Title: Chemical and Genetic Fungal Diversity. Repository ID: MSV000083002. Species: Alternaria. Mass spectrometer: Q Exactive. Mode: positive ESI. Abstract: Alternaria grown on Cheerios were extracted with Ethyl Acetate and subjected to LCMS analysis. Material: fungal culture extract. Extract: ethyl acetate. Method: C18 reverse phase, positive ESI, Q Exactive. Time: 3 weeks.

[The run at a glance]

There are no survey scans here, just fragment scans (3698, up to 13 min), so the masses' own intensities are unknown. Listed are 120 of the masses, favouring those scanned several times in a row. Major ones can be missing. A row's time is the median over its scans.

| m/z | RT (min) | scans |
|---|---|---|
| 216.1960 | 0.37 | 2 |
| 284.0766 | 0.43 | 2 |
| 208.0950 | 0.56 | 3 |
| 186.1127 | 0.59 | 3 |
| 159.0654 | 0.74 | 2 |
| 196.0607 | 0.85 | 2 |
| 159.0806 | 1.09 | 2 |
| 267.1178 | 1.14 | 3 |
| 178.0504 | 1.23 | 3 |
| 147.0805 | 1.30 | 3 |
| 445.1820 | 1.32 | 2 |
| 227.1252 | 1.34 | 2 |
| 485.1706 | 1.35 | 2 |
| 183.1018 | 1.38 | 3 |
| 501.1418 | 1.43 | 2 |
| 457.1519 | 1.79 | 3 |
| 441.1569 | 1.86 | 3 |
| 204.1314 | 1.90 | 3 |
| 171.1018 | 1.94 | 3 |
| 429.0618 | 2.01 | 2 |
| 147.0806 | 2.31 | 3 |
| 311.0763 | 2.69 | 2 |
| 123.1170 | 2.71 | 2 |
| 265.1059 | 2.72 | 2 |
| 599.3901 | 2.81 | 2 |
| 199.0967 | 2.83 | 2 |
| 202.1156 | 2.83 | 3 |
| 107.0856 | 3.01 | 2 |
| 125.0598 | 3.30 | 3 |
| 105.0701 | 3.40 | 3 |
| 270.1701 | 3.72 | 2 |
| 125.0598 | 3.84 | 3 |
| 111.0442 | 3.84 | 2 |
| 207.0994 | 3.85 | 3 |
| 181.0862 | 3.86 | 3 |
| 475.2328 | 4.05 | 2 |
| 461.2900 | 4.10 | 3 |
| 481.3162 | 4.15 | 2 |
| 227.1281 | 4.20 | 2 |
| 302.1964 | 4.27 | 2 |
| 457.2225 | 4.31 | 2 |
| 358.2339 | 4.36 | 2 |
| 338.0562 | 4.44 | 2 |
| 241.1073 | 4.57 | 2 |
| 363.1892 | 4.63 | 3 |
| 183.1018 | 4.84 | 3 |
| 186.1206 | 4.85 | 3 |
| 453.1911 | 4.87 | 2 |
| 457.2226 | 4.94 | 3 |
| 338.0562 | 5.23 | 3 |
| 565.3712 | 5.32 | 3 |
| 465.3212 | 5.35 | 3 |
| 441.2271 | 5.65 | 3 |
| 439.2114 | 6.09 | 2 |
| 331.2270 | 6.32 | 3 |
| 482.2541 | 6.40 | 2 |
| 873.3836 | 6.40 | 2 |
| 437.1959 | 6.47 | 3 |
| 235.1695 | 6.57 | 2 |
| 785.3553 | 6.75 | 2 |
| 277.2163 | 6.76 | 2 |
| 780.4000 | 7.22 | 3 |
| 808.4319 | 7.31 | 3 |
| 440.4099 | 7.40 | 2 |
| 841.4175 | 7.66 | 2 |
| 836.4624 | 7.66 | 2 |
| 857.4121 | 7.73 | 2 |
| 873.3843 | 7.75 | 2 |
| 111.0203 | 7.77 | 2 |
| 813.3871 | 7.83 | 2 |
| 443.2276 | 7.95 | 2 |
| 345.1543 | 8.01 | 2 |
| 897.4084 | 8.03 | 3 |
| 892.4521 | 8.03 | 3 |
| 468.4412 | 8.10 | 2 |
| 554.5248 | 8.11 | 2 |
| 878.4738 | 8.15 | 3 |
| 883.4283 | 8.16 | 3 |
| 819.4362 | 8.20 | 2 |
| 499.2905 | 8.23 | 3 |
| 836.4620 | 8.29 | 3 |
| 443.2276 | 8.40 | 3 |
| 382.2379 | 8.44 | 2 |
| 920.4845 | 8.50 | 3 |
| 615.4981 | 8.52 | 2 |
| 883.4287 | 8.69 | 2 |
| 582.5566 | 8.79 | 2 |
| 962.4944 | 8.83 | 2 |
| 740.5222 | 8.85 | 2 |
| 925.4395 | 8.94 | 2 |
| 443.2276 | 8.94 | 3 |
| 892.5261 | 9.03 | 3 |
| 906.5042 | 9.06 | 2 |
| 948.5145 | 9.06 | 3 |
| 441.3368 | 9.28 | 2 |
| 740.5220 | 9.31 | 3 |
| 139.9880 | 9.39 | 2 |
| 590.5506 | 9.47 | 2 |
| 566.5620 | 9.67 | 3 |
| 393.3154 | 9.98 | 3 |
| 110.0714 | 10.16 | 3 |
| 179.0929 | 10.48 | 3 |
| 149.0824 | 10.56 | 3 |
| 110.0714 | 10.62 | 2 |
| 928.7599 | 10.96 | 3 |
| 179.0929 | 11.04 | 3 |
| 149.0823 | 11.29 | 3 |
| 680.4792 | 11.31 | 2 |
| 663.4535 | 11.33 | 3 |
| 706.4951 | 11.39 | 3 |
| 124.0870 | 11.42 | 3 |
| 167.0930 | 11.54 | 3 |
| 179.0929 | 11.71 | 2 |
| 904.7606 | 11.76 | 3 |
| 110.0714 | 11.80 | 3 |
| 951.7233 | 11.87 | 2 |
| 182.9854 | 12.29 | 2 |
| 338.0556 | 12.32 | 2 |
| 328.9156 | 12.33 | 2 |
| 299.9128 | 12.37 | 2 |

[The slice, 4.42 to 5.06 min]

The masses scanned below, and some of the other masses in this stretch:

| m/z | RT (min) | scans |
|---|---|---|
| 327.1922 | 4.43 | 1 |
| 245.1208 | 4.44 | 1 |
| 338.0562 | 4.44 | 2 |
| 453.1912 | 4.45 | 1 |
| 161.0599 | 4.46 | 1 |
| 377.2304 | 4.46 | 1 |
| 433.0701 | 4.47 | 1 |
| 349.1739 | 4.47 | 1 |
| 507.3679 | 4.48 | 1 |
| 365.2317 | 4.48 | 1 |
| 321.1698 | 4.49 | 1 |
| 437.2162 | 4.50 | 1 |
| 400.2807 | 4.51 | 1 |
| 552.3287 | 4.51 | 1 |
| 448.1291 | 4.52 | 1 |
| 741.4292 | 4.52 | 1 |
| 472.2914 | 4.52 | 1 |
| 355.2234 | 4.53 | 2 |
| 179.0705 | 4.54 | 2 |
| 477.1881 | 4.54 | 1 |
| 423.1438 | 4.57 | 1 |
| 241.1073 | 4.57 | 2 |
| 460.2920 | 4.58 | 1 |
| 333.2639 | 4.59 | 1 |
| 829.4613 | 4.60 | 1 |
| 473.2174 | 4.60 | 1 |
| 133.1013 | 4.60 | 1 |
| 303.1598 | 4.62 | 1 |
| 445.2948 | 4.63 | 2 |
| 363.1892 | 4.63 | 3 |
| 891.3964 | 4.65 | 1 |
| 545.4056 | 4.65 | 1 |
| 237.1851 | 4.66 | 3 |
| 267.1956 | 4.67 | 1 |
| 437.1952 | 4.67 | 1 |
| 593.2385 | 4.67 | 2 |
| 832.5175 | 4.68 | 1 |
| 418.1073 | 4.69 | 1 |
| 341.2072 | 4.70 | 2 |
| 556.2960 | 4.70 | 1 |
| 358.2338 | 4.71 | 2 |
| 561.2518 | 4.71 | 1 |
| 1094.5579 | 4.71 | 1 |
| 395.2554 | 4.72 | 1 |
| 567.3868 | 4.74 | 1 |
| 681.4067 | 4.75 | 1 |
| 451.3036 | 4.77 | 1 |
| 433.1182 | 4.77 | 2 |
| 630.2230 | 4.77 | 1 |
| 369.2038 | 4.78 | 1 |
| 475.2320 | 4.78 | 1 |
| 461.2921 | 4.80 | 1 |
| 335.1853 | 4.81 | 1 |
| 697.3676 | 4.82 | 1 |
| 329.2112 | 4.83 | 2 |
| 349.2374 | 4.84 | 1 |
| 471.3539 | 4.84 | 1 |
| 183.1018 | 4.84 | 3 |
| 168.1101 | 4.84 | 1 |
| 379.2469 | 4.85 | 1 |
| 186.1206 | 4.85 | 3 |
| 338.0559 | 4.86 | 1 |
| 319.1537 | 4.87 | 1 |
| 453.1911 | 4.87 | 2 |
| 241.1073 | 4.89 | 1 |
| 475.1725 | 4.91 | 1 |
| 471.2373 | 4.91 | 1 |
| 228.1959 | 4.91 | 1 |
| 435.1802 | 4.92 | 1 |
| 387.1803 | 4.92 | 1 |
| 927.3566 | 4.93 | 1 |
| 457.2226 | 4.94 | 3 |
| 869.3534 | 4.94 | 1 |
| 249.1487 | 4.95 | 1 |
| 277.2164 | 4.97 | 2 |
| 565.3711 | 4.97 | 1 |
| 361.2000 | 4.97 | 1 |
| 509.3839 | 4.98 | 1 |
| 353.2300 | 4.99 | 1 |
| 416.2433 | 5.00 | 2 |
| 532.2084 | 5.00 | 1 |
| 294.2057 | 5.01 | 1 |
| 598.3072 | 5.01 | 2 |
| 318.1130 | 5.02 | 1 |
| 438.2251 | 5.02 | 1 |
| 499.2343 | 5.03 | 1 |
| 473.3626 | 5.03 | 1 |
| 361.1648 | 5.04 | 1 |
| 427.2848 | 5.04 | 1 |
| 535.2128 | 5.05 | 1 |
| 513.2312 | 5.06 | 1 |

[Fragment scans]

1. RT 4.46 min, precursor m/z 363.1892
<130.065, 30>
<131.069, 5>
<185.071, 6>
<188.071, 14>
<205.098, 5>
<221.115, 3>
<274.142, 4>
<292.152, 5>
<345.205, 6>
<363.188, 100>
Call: Ion C17H28N2NaO5+, likely [M+Na]+ of C17H28N2O5; structure open. This scan alone may not settle the call.
Ranked candidates for C17H28N2O5 [M+Na]+:
CCCCCCC=CC=C(CCCC(=O)NC(C)C(=O)O)[N+](=O)[O-] (in silico): 0.11
CC(NC(=O)C(N)CC(=O)OC1C2(C)CCC(C2)C1(C)C)C(=O)O: 0.03
something else: 0.86
Fragment ions:
363.188 precursor
292.152 C14H23NNaO4+ loss of C3H5NO
274.142 C14H21NNaO3+ loss of C3H7NO2
221.115 C11H18NaO3+ loss of C6H10N2O2
205.098 C11H13N2O2+
188.071 C11H10NO2+
185.071 C11H9N2O+
130.065 C9H8N+

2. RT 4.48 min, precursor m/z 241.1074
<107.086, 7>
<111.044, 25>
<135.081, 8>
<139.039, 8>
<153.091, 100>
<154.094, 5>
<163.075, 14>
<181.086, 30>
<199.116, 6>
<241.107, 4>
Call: Ion C12H17O5+, likely [M+H]+ of C12H16O5; structure open.
Fragment ions:
241.107 precursor
181.086 C10H13O3+ loss of C2H4O2
163.075 C10H11O2+ loss of C2H6O3
153.091 C9H13O2+ loss of C3H4O3
139.039 C7H7O3+ loss of C5H10O2
135.081 C9H11O+ loss of C3H6O4
111.044 C6H7O2+ loss of C6H10O3
107.086 C8H11+ loss of C4H6O5

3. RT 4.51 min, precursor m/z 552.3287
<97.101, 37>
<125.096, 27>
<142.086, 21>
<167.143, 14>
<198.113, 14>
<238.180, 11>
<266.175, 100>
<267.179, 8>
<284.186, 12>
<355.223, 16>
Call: By mass alone: 167.143 C11H19O+, 142.086 C7H12NO2+, 125.096 C8H13O+, 97.101 C7H13+. Formula candidates: C28H46N3O8+, score 0.42. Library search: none.

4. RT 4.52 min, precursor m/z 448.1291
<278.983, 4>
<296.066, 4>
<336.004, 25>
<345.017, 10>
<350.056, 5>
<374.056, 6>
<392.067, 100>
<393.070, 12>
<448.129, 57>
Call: Reads as metal adduct ion.

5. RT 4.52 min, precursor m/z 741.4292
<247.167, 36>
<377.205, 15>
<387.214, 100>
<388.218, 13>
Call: Formula candidates: C39H62N2NaO10+, score 0.16. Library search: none.

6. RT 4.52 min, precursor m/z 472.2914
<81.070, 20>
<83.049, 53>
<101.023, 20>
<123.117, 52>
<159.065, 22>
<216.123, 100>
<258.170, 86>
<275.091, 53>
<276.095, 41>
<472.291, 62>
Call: Ion formula probably C24H42NO8+. This scan alone may not settle the call.
Fragment ions:
472.291 precursor
258.170 C13H24NO4+
216.123 C10H18NO4+
159.065 C7H11O4+
123.117 C9H15+
101.023 C4H5O3+
83.049 C5H7O+
81.070 C6H9+

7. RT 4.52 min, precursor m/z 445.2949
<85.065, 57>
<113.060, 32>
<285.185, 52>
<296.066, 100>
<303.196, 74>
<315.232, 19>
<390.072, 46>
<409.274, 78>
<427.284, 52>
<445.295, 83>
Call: Ion C27H41O5+, likely [M+H]+ of C27H40O5; structure open.
Fragment ions:
445.295 precursor
427.284 C27H39O4+ loss of H2O
409.274 C27H37O3+ loss of 2 H2O
315.232 C21H31O2+ loss of C6H10O3
303.196 C19H27O3+ loss of C8H14O2
285.185 C19H25O2+ loss of C8H16O3
113.060 C6H9O2+
85.065 C5H9O+

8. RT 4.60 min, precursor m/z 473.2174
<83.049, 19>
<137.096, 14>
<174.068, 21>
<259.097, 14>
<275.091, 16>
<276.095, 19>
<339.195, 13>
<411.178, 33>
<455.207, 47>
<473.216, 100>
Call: Ion C26H33O8+, likely [M+H]+ of C26H32O8; structure open.
Fragment ions:
473.216 precursor
455.207 C26H31O7+ loss of H2O
339.195 C22H27O3+ loss of C4H6O5
275.091 C15H15O5+ loss of C11H18O3
259.097 C15H15O4+
174.068 C11H10O2+•
137.096 C9H13O+
83.049 C5H7O+

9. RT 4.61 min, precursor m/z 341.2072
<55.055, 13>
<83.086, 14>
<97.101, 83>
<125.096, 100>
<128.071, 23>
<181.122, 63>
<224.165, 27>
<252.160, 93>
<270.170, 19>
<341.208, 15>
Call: Ion formula probably C17H29N2O5+.
Fragment ions:
341.208 precursor
270.170 C14H24NO4+ loss of C3H5NO
252.160 C14H22NO3+ loss of C3H7NO2
224.165 C13H22NO2+ loss of C4H7NO3
181.122 C11H17O2+ loss of C6H12N2O3
128.071 C6H10NO2+
125.096 C8H13O+
97.101 C7H13+
83.086 C6H11+
55.055 C4H7+

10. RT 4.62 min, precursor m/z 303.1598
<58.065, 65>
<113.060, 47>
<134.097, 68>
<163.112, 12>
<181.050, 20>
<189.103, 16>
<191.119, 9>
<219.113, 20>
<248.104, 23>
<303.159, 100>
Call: The ion is C18H23O4+. This scan alone may not settle the call.

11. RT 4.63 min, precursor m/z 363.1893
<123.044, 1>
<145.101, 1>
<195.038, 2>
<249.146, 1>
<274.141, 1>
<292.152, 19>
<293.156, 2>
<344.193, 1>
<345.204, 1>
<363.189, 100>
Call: Ion C17H28N2NaO5+, likely [M+Na]+ of C17H28N2O5; structure open. Likely class: Carboxylic acids and derivatives.
Ranked candidates for C17H28N2O5 [M+Na]+:
CCCCCCC=CC=C(CCCC(=O)NC(C)C(=O)O)[N+](=O)[O-] (in silico): 0.14
CC(NC(=O)C(N)CC(=O)OC1C2(C)CCC(C2)C1(C)C)C(=O)O: 0.03
something else: 0.83
Fragment ions:
363.189 precursor
292.152 C14H23NNaO4+ loss of C3H5NO
274.141 C14H21NNaO3+ loss of C3H7NO2
249.146 C13H22NaO3+ loss of C4H6N2O2
195.038 C6H8N2NaO4+ loss of C11H20O
145.101 C11H13+
123.044 C7H7O2+

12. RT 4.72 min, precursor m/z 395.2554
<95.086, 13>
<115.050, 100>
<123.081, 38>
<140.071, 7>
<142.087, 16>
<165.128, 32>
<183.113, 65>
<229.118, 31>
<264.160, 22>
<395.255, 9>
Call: By mass alone: 165.128 C11H17O+, 142.087 C7H12NO2+, 140.071 C7H10NO2+, 123.081 C8H11O+, 115.050 C4H7N2O2+, 95.086 C7H11+. Formula candidates: C21H35N2O5+, score 0.12. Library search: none.

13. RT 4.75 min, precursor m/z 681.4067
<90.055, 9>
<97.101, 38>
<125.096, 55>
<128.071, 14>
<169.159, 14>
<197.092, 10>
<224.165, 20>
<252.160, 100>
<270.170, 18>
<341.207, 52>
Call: Ion formula probably C34H57N4O10+. This ion alone may not settle the call.
Fragment ions:
341.207 C17H29N2O5+
270.170 C14H24NO4+
252.160 C14H22NO3+
224.165 C13H22NO2+
197.092 C9H13N2O3+
169.159 C11H21O+
128.071 C6H10NO2+
125.096 C8H13O+
97.101 C7H13+
90.055 C3H8NO2+

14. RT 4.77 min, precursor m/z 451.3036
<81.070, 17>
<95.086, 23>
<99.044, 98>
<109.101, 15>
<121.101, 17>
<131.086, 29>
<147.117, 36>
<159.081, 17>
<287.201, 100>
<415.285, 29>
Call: Ion formula probably C26H43O6+.
Fragment ions:
415.285 C26H39O4+ loss of 2 H2O
287.201 C19H27O2+ loss of C7H16O4
159.081 C11H11O+
147.117 C11H15+
131.086 C10H11+
109.101 C8H13+
99.044 C5H7O2+
95.086 C7H11+
81.070 C6H9+

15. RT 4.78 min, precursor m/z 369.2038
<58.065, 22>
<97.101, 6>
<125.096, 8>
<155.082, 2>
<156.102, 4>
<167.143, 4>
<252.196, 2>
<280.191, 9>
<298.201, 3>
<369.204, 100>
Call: Ion formula probably C21H30NaO4+. This scan alone may not settle the call.

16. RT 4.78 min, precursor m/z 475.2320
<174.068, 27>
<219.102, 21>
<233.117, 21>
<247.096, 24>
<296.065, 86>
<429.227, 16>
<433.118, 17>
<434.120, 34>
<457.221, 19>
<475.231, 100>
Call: Ion formula probably C24H36NaO8+. This scan alone may not settle the call.

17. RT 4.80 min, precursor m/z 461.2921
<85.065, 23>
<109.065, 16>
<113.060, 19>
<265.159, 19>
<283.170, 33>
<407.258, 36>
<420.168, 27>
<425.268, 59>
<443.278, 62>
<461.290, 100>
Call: Ion C27H41O6+, likely [M+H]+ of C27H40O6; structure open.
Fragment ions:
461.290 precursor
425.268 C27H37O4+ loss of 2 H2O
407.258 C27H35O3+ loss of 3 H2O
283.170 C19H23O2+ loss of C8H18O4
113.060 C6H9O2+
109.065 C7H9O+
85.065 C5H9O+

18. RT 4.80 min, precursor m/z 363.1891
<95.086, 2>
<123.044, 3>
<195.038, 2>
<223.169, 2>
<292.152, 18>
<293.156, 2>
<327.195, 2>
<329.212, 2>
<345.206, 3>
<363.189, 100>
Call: Ion C17H28N2NaO5+, likely [M+Na]+ of C17H28N2O5; structure open. This scan alone may not settle the call.
Ranked candidates for C17H28N2O5 [M+Na]+:
CCCCCCC=CC=C(CCCC(=O)NC(C)C(=O)O)[N+](=O)[O-] (in silico): 0.11
CC(NC(=O)C(N)CC(=O)OC1C2(C)CCC(C2)C1(C)C)C(=O)O: 0.03
something else: 0.86
Fragment ions:
363.189 precursor
292.152 C14H23NNaO4+ loss of C3H5NO
223.169 C14H23O2+ loss of C3H5N2NaO3
195.038 C6H8N2NaO4+ loss of C11H20O
123.044 C7H7O2+
95.086 C7H11+

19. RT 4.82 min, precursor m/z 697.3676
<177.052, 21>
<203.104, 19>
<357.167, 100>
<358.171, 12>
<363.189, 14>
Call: Formula candidates: C36H54N2NaO10+, score 0.24. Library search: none.

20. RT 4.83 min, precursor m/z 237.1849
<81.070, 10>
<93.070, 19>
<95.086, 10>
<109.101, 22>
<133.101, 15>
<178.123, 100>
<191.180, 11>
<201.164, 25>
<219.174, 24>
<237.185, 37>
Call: The ion is C15H25O2+.
Fragment ions:
237.185 precursor
219.174 C15H23O+ loss of H2O
201.164 C15H21+ loss of 2 H2O
191.180 C14H23+ loss of CH2O2
133.101 C10H13+ loss of C5H12O2
109.101 C8H13+ loss of C7H12O2
95.086 C7H11+ loss of C8H14O2
93.070 C7H9+ loss of C8H16O2
81.070 C6H9+ loss of C9H16O2

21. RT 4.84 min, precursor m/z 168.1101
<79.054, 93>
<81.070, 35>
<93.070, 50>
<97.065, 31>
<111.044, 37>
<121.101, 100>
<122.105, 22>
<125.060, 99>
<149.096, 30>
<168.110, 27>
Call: Ion C10H15O2+, likely [M+H]+ of C10H14O2; structure open. What was isolated is the M+1 isotope of that ion.

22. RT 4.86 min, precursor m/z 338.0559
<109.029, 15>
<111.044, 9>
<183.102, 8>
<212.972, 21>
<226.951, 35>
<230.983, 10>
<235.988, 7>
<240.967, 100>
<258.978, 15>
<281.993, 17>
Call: Reads as inorganic or metal-containing ion.

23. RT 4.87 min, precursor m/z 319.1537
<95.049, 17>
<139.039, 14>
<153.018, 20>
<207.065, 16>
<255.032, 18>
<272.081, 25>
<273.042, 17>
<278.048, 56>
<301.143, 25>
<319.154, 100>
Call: Ion C18H23O5+, likely [M+H]+ of C18H22O5; structure open.
Fragment ions:
319.154 precursor
301.143 C18H21O4+ loss of H2O
207.065 C11H11O4+ loss of C7H12O
153.018 C7H5O4+ loss of C11H18O
139.039 C7H7O3+ loss of C11H16O2
95.049 C6H7O+

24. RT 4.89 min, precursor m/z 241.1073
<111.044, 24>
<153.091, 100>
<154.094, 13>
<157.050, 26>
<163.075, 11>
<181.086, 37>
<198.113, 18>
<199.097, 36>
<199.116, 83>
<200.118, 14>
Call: Ion C12H17O5+, likely [M+H]+ of C12H16O5; structure open.
Fragment ions:
199.097 C10H15O4+ loss of C2H2O
181.086 C10H13O3+ loss of C2H4O2
163.075 C10H11O2+ loss of C2H6O3
157.050 C7H9O4+ loss of C5H8O
153.091 C9H13O2+ loss of C3H4O3
111.044 C6H7O2+ loss of C6H10O3

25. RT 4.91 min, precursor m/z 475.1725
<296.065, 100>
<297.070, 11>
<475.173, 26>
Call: Ion formula probably C26H28NaO7+.
Fragment ions:
475.173 precursor
296.065 C15H13NaO5+•

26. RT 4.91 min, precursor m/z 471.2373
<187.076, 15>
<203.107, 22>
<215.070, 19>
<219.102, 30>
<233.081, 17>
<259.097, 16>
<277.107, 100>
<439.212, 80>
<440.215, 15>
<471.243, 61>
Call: Losses from the precursor: CH4O to 439.212. Formula candidates: C27H35O7+, score 0.63. Under C27H35O7+: fragment formulas: 439.212 C26H31O6+, 277.107 C15H17O5+, 259.097 C15H15O4+, 233.081 C13H13O4+, 219.102 C13H15O3+, 215.070 C13H11O3+, 203.107 C13H15O2+, 187.076 C12H11O2+. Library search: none.

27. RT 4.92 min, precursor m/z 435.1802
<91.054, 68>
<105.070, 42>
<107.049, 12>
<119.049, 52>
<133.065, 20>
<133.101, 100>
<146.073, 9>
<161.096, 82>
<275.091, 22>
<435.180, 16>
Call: Ion formula probably C26H27O6+.
Fragment ions:
435.180 precursor
275.091 C15H15O5+ loss of C11H12O
161.096 C11H13O+
133.101 C10H13+
133.065 C9H9O+
119.049 C8H7O+
107.049 C7H7O+
105.070 C8H9+
91.054 C7H7+

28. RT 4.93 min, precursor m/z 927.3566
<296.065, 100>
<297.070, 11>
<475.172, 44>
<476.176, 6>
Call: Ion formula probably C52H56NaO14+.
Fragment ions:
475.172 C26H28NaO7+
296.065 C15H13NaO5+•

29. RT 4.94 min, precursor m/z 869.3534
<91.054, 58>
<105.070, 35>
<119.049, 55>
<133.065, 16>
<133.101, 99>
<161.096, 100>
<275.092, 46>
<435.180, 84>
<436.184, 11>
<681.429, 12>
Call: Ion formula probably C52H53O12+.
Fragment ions:
435.180 C26H27O6+
275.092 C15H15O5+
161.096 C11H13O+
133.101 C10H13+
133.065 C9H9O+
119.049 C8H7O+
105.070 C8H9+
91.054 C7H7+

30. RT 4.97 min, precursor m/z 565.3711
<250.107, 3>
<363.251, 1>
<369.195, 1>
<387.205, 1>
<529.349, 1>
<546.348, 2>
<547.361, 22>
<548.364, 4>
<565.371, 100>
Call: Ion C30H54NaO8+, likely [M+Na]+ of C30H54O8; structure open. Likely class: Prenol lipids.
Fragment ions:
565.371 precursor
547.361 C30H52NaO7+ loss of H2O
363.251 C20H36NaO4+

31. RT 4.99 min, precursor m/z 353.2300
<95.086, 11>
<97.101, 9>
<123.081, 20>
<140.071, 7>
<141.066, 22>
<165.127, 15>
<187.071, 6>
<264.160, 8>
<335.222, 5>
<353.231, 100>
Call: Ion formula probably C18H34NaO5+.

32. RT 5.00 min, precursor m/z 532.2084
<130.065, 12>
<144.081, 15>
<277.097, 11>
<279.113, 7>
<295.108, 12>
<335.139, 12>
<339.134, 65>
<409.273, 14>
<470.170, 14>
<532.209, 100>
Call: Ion formula probably C29H30N3O7+.
Ranked candidates for C29H29N3O7 [M+H]+:
CCOC(=O)c1ccc(NC(=O)Cn2c(=O)n(CCc3ccccc3)c(=O)c3cc(OC)c(OC)cc32)cc1: 0.12
something else: 0.88
Fragment ions:
532.209 precursor
470.170 C27H24N3O5+ loss of C2H6O2
339.134 C19H19N2O4+ loss of C10H11NO3
335.139 C20H19N2O3+ loss of C9H11NO4
295.108 C17H15N2O3+
279.113 C17H15N2O2+
277.097 C17H13N2O2+
144.081 C10H10N+
130.065 C9H8N+

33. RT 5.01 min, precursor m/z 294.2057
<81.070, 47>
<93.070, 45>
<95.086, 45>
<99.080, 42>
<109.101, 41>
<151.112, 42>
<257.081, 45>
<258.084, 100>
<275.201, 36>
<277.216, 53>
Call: Ion formula probably C17H28NO3+. This scan alone may not settle the call.
Fragment ions:
151.112 C10H15O+ loss of C7H13NO2
109.101 C8H13+ loss of C9H15NO3
99.080 C6H11O+ loss of C11H17NO2
95.086 C7H11+ loss of C10H17NO3
93.070 C7H9+
81.070 C6H9+

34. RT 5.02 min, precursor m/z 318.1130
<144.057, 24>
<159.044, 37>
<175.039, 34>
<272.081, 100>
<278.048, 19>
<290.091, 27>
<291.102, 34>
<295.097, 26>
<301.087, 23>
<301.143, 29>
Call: Losses from the precursor: NH3 to 301.087, HCN to 291.102. No formula scored well. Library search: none.

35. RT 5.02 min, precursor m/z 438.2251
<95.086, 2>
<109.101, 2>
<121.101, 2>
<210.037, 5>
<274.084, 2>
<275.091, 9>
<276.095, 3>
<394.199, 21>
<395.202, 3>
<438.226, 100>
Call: Ion C24H33NNaO5+, likely [M+Na]+ of C24H33NO5; structure open. This scan alone may not settle the call.
Fragment ions:
438.226 precursor
394.199 C22H29NNaO4+ loss of C2H4O
275.091 C15H15O5+ loss of C9H18NNa
210.037 C7H9NNaO5+
109.101 C8H13+
95.086 C7H11+

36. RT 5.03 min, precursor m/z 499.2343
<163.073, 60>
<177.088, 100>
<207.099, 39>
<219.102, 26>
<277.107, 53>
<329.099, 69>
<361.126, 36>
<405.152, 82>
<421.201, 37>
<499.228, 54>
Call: No formula scored well. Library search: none.

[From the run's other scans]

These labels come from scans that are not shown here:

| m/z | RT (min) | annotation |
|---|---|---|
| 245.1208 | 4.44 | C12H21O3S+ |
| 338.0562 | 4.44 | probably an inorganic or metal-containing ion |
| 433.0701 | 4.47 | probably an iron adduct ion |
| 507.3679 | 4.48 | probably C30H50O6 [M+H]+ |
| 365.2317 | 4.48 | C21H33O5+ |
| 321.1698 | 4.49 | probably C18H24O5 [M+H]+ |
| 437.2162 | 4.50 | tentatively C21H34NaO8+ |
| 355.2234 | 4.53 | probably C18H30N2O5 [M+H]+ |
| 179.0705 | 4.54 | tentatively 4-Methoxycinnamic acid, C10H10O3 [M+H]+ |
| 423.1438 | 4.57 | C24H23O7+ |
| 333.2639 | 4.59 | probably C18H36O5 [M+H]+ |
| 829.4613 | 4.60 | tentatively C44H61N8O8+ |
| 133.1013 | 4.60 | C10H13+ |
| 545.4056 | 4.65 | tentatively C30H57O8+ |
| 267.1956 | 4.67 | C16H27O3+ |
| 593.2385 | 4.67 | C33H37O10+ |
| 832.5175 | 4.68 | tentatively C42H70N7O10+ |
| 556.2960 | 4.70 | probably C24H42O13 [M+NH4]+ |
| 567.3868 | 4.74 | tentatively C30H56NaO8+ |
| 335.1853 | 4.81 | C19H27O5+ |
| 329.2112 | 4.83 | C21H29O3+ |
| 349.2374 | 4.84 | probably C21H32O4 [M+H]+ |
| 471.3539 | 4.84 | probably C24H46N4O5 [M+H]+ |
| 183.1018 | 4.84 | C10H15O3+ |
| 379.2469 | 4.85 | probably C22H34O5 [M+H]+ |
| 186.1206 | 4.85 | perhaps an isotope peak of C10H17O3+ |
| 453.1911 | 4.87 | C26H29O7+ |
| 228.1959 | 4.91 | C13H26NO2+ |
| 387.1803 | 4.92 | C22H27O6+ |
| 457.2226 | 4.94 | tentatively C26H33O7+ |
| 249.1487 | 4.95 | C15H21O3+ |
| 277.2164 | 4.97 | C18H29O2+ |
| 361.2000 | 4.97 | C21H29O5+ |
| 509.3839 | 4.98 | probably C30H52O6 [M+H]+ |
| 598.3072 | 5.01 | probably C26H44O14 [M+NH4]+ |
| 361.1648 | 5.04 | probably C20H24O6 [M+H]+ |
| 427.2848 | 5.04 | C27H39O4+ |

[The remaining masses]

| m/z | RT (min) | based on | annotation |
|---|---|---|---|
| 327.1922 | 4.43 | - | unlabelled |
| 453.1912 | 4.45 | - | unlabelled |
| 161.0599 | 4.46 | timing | probably [M+H-H2O]+ of the molecule that gives 179.0705 (tentatively 4-Methoxycinnamic acid) |
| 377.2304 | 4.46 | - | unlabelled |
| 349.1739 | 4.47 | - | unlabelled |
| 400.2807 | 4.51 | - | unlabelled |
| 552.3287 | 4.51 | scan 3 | unlabelled |
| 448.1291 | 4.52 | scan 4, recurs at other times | probably a metal adduct ion (perhaps background, or a peak's tail) |
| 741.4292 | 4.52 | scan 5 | unlabelled |
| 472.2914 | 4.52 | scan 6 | tentatively C24H42NO8+ |
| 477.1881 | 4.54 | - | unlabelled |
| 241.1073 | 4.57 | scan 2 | probably C12H16O5 [M+H]+ |
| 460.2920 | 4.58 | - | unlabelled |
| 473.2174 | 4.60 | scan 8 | probably C26H32O8 [M+H]+ |
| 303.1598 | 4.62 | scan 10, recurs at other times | probably C18H23O4+ (perhaps background, or a peak's tail) |
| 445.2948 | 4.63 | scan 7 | probably C27H40O5 [M+H]+ |
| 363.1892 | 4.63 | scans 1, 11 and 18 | probably C17H28N2O5 [M+Na]+ |
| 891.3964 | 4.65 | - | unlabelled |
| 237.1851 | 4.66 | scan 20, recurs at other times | C15H25O2+ (perhaps background, or a peak's tail) |
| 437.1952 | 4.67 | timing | probably [M+H-2H2O]+ of the molecule that gives 473.2174 (C26H32O8) |
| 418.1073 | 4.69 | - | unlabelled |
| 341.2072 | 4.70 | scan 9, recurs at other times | tentatively C17H29N2O5+ (perhaps background, or a peak's tail) |
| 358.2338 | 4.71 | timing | probably [M+NH4]+ of the molecule that gives 363.1892 (C17H28N2O5) |
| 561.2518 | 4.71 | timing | probably [M+Na]+ of the molecule that gives 556.2960 (C24H42O13) |
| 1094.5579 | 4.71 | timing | probably [2M+NH4]+ of the molecule that gives 556.2960 (C24H42O13) |
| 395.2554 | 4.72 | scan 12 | unlabelled |
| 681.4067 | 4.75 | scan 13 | tentatively C34H57N4O10+ |
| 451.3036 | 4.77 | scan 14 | tentatively C26H43O6+ |
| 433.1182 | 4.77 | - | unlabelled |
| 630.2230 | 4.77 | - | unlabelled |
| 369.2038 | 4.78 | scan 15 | tentatively C21H30NaO4+ |
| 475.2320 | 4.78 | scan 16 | tentatively C24H36NaO8+ |
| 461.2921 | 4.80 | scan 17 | probably C27H40O6 [M+H]+ |
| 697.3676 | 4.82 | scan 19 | unlabelled |
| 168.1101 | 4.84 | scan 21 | perhaps an isotope peak of C10H15O2+ |
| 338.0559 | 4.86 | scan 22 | probably an inorganic or metal-containing ion |
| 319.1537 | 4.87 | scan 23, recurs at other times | probably C18H22O5 [M+H]+ (perhaps background, or a peak's tail) |
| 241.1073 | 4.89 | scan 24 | probably C12H16O5 [M+H]+ |
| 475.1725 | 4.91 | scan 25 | tentatively C26H28NaO7+ |
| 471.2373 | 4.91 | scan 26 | unlabelled |
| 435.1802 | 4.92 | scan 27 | tentatively C26H27O6+ |
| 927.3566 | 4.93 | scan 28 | tentatively C52H56NaO14+ |
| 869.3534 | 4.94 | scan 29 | tentatively C52H53O12+ |
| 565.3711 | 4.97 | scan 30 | probably C30H54O8 [M+Na]+ |
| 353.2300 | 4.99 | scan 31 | tentatively C18H34NaO5+ |
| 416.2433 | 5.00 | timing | probably [M+H]+ of the molecule that gives 438.2251 (C24H33NO5) |
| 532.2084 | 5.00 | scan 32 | tentatively C29H30N3O7+ |
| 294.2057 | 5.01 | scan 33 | tentatively C17H28NO3+ |
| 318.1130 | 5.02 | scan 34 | unlabelled |
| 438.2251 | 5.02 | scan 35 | probably C24H33NO5 [M+Na]+ |
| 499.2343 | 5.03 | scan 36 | unlabelled |
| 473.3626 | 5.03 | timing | probably [M+H-2H2O]+ of the molecule that gives 509.3839 (C30H52O6) |
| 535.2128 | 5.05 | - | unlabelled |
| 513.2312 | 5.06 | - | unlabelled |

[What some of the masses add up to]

- At 4.54 min, 2 masses probably come from one molecule, tentatively 4-Methoxycinnamic acid (C10H10O3): 179.0705 [M+H]+ and 161.0599 [M+H-H2O]+.
- At 4.60 min, 2 masses probably come from one molecule, C26H32O8: 473.2174 [M+H]+ and 437.1952 [M+H-2H2O]+.
- At 4.63 min, 2 masses probably come from one molecule, C17H28N2O5: 363.1892 [M+Na]+ and 358.2338 [M+NH4]+.
- At 4.70 min, 3 masses probably come from one molecule, C24H42O13: 556.2960 [M+NH4]+, 561.2518 [M+Na]+ and 1094.5579 [2M+NH4]+.
- At 4.98 min, 2 masses probably come from one molecule, C30H52O6: 509.3839 [M+H]+ and 473.3626 [M+H-2H2O]+.
- At 5.02 min, 2 masses probably come from one molecule, C24H33NO5: 438.2251 [M+Na]+ and 416.2433 [M+H]+.